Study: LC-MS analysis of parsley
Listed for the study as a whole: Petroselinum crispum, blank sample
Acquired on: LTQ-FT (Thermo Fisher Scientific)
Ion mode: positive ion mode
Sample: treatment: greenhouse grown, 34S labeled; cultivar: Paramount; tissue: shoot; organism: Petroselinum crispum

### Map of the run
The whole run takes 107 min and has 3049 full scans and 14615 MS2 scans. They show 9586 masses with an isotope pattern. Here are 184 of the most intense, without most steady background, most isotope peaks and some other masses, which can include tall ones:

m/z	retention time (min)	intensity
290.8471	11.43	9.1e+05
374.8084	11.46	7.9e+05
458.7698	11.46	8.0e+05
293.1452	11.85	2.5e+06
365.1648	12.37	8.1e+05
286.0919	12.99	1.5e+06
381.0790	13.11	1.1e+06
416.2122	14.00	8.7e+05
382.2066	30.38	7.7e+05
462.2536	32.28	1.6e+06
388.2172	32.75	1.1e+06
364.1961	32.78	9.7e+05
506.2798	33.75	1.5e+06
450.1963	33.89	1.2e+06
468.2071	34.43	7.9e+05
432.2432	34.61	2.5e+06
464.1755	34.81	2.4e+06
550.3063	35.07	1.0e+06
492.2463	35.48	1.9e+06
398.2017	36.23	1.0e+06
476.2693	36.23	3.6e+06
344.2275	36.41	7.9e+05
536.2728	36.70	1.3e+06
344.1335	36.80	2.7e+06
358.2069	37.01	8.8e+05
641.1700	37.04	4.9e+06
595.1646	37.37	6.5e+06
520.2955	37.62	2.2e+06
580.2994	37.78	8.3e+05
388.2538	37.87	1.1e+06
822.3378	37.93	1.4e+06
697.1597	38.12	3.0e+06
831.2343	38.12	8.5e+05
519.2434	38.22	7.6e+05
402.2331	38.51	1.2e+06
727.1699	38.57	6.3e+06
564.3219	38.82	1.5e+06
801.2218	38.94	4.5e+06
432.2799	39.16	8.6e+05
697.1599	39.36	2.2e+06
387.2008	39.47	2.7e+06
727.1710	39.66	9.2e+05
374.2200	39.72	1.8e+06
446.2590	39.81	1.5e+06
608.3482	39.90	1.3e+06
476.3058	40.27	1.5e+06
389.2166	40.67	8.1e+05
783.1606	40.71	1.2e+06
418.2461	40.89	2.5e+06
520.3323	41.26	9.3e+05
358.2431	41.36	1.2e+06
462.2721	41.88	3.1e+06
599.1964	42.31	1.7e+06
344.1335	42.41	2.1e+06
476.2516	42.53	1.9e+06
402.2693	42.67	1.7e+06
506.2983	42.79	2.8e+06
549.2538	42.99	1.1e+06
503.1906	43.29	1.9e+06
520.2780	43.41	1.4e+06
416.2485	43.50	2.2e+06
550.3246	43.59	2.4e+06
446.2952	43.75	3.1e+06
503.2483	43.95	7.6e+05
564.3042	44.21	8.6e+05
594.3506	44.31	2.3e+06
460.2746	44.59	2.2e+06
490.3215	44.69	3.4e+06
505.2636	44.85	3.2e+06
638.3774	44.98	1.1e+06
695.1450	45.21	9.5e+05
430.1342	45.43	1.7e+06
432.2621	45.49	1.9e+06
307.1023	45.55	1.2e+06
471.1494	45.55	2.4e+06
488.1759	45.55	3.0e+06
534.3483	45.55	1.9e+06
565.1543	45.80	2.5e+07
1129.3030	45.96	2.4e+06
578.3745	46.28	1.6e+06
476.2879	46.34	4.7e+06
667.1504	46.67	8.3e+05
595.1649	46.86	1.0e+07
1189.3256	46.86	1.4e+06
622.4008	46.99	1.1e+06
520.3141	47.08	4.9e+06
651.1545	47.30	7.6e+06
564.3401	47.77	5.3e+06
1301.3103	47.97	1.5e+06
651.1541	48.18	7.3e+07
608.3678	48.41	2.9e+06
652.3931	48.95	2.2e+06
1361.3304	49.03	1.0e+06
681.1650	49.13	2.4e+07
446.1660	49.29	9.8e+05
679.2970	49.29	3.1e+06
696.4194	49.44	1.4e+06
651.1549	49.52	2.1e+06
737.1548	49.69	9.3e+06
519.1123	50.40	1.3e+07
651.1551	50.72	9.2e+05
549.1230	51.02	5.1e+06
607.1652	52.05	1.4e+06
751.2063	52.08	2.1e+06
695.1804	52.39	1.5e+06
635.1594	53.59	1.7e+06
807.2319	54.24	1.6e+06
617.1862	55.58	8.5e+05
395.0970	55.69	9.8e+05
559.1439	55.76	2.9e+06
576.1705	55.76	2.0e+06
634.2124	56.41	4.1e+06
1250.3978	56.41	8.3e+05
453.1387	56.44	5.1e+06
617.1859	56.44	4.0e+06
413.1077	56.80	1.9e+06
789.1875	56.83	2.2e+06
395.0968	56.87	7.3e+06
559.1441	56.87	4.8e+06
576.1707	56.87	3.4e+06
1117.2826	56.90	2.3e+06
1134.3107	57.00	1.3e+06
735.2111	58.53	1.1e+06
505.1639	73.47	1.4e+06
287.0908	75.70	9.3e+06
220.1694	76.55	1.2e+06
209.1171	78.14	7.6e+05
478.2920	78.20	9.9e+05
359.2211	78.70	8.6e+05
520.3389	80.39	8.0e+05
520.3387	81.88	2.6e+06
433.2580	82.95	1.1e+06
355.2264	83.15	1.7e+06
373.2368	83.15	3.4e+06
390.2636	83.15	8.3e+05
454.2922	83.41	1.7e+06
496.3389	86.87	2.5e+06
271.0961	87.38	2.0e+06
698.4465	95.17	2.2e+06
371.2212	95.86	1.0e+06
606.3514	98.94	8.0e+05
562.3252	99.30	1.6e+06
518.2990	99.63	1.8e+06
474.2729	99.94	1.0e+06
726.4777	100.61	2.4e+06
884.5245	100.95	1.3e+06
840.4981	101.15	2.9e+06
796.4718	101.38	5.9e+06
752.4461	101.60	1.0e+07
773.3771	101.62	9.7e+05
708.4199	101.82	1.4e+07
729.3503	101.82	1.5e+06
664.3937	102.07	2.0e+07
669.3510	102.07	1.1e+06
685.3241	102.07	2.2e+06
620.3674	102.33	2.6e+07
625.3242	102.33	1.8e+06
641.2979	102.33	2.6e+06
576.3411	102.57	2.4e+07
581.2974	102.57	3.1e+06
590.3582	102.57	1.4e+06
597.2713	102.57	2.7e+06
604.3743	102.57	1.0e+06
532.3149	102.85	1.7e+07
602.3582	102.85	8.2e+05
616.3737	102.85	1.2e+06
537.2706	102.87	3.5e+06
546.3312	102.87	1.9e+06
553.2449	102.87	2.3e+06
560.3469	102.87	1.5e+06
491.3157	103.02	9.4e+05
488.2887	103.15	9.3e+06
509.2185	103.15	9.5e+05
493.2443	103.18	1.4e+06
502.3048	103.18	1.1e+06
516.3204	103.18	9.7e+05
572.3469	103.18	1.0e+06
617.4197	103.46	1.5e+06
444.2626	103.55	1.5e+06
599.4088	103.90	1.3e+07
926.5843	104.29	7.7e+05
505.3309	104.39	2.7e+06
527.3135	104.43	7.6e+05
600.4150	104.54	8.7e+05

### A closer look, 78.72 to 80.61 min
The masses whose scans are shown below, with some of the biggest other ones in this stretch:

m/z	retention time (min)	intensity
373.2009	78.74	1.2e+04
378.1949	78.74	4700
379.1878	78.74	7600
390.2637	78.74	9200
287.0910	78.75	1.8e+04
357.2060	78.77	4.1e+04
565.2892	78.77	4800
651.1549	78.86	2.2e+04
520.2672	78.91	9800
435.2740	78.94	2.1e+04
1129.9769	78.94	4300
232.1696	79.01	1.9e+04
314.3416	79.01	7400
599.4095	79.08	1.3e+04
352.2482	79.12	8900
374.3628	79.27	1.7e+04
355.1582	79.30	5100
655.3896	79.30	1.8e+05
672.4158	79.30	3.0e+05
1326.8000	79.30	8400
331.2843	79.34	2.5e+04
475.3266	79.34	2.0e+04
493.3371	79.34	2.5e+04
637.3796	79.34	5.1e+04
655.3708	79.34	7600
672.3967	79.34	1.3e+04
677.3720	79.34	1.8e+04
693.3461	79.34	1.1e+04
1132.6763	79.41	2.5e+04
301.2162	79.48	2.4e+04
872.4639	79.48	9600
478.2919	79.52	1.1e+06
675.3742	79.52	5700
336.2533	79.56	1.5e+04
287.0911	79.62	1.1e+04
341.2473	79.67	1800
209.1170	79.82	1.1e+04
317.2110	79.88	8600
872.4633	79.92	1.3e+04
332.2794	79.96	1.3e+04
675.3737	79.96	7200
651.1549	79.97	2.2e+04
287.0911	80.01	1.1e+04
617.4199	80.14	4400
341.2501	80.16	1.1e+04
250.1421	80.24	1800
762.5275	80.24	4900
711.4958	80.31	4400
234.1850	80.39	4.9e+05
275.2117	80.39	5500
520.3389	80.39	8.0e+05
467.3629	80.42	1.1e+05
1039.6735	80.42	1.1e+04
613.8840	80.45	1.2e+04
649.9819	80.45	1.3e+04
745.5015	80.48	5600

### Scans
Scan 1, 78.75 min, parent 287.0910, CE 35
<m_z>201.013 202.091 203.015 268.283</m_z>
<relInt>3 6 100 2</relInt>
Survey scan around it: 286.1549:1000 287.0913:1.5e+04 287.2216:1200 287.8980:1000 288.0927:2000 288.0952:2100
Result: Composition C16H15O5+; not identified further. This scan alone may not settle the call.

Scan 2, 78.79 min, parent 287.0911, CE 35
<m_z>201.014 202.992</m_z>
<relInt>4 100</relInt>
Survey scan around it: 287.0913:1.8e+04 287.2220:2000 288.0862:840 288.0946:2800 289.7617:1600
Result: Composition C16H15O5+; not identified further. This scan alone may not settle the call. Some main peaks are unassigned, so the spectrum may be mixed.

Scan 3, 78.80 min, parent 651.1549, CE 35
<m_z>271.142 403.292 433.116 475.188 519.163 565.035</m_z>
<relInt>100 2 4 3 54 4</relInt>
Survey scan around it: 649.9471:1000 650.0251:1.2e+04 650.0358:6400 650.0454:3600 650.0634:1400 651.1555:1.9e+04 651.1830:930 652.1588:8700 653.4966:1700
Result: Composition C29H31O17+; not identified further. This scan alone may not settle the call. Some main peaks are unassigned, so the spectrum may be mixed.

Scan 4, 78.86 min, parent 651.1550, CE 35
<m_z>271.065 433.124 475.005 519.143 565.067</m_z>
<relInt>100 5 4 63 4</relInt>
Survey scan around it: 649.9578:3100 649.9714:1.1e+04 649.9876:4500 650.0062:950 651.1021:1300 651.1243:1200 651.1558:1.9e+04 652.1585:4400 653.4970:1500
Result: Composition C29H31O17+; not identified further. This scan alone may not settle the call.
Annotated peaks:
m/z 271.065 C8H15O10+

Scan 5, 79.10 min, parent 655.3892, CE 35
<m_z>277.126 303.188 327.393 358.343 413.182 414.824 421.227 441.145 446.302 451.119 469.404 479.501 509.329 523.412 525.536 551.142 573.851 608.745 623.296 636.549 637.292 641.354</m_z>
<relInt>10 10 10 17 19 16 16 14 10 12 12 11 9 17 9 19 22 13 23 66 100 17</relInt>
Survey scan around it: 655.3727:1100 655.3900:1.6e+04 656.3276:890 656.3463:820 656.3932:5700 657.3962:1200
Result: Tentative composition C31H59O14+. Another ion of the same compound would help confirm this. Some main peaks are unassigned, so the spectrum may be mixed.

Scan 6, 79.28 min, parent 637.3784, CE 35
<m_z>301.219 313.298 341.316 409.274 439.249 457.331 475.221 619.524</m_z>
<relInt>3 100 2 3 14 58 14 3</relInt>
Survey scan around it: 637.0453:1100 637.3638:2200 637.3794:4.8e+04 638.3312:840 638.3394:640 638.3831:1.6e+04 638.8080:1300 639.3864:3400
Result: Tentative composition C31H57O13+. This scan alone may not settle the call. Some main peaks are unassigned, so the spectrum may be mixed.

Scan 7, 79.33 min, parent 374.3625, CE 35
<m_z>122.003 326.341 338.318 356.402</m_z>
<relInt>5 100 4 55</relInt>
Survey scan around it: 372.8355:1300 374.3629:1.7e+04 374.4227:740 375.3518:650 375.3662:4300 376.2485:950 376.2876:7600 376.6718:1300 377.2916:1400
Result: Tentative composition C22H48NO3+.
Annotated peaks:
m/z 326.341 C21H44NO+ (loss of CH4O2)
Candidates, with the chance of each:
10-hydroxydocosanoic acid, CCCCCCCCCCCCC(O)CCCCCCCCC(=O)O as [M+NH4]+, p=0.16
hydroxy-bis(2-hydroxyethyl)-octadecylazanium, CCCCCCCCCCCCCCCCCC[N+](O)(CCO)CCO as [M]+, p=0.04
Methyl 21-hydroxyheneicosanoate, COC(=O)CCCCCCCCCCCCCCCCCCCCO as [M+NH4]+, p=0.03
something else, p=0.77

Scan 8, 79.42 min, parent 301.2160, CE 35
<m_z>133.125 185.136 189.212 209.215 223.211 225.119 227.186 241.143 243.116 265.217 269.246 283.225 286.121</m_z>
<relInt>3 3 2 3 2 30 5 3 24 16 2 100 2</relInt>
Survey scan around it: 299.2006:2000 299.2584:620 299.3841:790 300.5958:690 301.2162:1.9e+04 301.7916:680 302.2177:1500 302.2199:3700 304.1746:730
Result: Tentative composition C20H29O2+. This scan alone may not settle the call. Some main peaks are unassigned, so the spectrum may be mixed.

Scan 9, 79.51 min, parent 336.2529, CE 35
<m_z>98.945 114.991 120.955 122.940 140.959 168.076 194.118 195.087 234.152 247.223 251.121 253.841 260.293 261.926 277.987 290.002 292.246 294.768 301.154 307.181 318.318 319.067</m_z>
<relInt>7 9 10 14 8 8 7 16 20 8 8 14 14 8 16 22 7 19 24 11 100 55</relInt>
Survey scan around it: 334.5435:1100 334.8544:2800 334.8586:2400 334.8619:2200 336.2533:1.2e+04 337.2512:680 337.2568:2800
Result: Tentative composition C20H34NO3+. Some main peaks are unassigned, so the spectrum may be mixed.

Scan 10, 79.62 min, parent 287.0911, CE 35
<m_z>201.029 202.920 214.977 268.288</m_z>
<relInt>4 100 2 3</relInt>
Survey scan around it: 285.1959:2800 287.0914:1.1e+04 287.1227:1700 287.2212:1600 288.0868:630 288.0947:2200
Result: Composition C16H15O5+; not identified further. This scan alone may not settle the call. Some main peaks are unassigned, so the spectrum may be mixed.

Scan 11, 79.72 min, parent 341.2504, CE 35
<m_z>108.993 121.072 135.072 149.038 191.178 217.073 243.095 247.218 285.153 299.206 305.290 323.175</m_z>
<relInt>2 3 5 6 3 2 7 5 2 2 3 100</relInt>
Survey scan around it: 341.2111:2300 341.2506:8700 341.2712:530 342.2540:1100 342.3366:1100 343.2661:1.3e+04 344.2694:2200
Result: Tentative composition C20H37O2S+. This scan alone may not settle the call. Some main peaks are unassigned, so the spectrum may be mixed.

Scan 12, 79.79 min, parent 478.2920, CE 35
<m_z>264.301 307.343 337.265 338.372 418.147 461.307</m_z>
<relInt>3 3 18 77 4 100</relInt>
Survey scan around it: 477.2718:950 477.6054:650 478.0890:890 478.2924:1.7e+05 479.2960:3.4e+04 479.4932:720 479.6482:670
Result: Tentative composition C23H45NO7P+. This scan alone may not settle the call. Some main peaks are unassigned, so the spectrum may be mixed.

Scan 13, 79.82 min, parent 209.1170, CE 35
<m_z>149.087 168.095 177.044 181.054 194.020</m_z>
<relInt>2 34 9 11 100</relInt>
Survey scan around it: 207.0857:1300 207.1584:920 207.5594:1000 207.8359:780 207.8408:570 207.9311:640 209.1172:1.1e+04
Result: Composition C12H17O3+; not identified further. This scan alone may not settle the call. Some main peaks are unassigned, so the spectrum may be mixed.

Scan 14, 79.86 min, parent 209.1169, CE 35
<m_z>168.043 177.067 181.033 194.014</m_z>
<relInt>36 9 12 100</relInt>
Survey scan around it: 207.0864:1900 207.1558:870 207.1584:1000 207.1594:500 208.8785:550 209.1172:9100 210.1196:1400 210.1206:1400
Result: Composition C12H17O3+; not identified further. This scan alone may not settle the call. Some main peaks are unassigned, so the spectrum may be mixed.

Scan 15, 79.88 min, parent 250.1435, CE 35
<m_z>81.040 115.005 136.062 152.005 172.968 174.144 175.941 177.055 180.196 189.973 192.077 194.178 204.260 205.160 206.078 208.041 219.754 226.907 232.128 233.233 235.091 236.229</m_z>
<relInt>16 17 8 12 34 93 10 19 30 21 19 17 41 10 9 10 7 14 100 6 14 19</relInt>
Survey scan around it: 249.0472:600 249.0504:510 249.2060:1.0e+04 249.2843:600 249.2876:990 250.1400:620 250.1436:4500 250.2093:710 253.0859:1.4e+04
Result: Tentative composition C14H20NO3+. Some main peaks are unassigned, so the spectrum may be mixed.

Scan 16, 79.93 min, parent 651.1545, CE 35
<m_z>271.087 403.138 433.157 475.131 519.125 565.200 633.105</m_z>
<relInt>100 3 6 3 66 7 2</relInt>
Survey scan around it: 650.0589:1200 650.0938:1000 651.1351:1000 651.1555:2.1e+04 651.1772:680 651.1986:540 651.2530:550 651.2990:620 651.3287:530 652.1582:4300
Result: Composition C29H31O17+; not identified further. This scan alone may not settle the call. Some main peaks are unassigned, so the spectrum may be mixed.

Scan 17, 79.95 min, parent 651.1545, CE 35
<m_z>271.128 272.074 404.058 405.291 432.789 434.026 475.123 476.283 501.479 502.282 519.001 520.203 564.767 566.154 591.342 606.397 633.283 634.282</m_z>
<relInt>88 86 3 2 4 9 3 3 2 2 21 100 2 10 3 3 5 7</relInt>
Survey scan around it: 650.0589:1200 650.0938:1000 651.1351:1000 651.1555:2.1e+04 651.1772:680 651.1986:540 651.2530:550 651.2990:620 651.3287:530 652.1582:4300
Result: Composition C29H31O17+; not identified further. This scan alone may not settle the call. Some main peaks are unassigned, so the spectrum may be mixed.

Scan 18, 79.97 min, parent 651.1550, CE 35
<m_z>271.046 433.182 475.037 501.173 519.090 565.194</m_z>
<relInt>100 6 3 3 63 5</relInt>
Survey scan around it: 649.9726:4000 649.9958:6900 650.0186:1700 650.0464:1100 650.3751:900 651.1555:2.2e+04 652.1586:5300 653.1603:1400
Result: Composition C29H31O17+; not identified further. This scan alone may not settle the call.

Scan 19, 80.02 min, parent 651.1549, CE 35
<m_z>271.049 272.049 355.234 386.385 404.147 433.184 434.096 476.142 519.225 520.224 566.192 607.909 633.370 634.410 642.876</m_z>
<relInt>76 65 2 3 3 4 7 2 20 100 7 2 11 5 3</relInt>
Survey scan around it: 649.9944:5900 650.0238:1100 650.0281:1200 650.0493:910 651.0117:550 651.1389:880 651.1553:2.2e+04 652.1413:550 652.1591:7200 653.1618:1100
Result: Composition C29H31O17+; not identified further. This scan alone may not settle the call. Some main peaks are unassigned, so the spectrum may be mixed.

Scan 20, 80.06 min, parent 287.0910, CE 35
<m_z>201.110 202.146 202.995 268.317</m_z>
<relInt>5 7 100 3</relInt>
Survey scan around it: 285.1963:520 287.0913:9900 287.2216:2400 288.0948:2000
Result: Composition C16H15O5+; not identified further. This scan alone may not settle the call. Some main peaks are unassigned, so the spectrum may be mixed.

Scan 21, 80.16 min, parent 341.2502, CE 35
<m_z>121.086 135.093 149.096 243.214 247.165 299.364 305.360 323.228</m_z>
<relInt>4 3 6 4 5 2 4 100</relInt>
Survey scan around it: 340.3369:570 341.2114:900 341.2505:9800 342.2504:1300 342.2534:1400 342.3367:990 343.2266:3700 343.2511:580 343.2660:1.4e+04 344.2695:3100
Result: Tentative composition C20H37O2S+. This scan alone may not settle the call. Some main peaks are unassigned, so the spectrum may be mixed.

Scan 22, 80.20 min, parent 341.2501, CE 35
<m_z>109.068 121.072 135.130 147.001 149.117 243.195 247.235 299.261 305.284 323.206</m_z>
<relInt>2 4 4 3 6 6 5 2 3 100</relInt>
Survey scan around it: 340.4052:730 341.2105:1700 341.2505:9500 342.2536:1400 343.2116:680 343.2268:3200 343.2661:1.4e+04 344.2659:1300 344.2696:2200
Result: Tentative composition C20H37O2S+. This scan alone may not settle the call. Some main peaks are unassigned, so the spectrum may be mixed.

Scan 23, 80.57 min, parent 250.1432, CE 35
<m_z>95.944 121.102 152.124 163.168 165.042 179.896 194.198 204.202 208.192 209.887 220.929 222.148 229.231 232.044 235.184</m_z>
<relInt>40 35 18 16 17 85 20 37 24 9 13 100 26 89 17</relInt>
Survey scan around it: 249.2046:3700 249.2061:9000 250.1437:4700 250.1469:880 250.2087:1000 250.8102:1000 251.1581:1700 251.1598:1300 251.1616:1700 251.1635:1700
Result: Precursor loses CO to 222.148, C5H7NO3 to 121.102. The spectrum may be mixed.

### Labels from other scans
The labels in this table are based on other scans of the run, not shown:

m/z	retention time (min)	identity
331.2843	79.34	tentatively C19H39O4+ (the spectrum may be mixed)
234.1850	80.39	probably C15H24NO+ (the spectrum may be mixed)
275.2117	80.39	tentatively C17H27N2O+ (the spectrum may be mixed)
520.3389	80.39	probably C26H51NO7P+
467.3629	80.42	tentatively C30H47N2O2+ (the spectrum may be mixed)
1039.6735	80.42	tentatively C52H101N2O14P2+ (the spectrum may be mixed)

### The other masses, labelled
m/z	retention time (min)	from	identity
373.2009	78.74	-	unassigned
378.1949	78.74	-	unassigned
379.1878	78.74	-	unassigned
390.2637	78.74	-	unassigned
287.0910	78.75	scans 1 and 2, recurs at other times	probably C16H15O5+ (perhaps background, or a peak's tail)
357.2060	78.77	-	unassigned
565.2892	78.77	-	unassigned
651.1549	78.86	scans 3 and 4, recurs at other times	probably C29H31O17+ (the spectrum may be mixed) (perhaps background, or a peak's tail)
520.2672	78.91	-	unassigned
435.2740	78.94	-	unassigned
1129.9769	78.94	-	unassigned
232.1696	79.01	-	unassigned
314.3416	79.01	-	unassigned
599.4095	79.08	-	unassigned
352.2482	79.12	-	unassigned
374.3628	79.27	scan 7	tentatively C22H48NO3+
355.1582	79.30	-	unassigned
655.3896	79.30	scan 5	tentatively C31H59O14+ (the spectrum may be mixed), which with 677.3720, 672.4158, 693.3461 and 1326.8000 fits [M+H]+ of C31H58O14
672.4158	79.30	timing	probably [M+NH4]+ of the molecule that gives 655.3896 (tentatively C31H58O14)
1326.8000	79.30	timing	probably [2M+NH4]+ of the molecule that gives 655.3896 (tentatively C31H58O14)
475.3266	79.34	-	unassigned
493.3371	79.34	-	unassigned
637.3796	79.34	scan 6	tentatively C31H57O13+ (the spectrum may be mixed)
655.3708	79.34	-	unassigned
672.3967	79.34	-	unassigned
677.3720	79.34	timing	probably [M+Na]+ of the molecule that gives 655.3896 (tentatively C31H58O14)
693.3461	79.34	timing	probably [M+K]+ of the molecule that gives 655.3896 (tentatively C31H58O14)
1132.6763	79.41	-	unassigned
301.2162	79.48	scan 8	tentatively C20H29O2+ (the spectrum may be mixed)
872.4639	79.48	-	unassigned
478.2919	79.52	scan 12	tentatively C23H45NO7P+ (the spectrum may be mixed)
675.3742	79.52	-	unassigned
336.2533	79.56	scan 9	tentatively C20H34NO3+ (the spectrum may be mixed)
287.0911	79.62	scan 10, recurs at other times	probably C16H15O5+ (the spectrum may be mixed) (perhaps background, or a peak's tail)
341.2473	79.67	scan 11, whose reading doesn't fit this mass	unassigned
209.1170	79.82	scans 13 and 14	probably C12H17O3+ (the spectrum may be mixed)
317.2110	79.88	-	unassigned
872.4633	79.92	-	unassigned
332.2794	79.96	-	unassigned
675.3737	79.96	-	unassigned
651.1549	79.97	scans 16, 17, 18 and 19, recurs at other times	probably C29H31O17+ (the spectrum may be mixed) (perhaps background, or a peak's tail)
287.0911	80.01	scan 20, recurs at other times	probably C16H15O5+ (the spectrum may be mixed) (perhaps background, or a peak's tail)
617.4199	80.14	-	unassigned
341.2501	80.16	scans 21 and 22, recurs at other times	tentatively C20H37O2S+ (the spectrum may be mixed) (perhaps background, or a peak's tail)
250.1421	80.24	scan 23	unassigned
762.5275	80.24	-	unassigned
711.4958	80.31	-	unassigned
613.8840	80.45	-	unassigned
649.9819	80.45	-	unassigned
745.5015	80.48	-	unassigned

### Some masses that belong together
- At 79.30 min, 5 masses probably come from one molecule, C31H58O14: 655.3896 [M+H]+, 677.3720 [M+Na]+, 672.4158 [M+NH4]+, 693.3461 [M+K]+ and 1326.8000 [2M+NH4]+.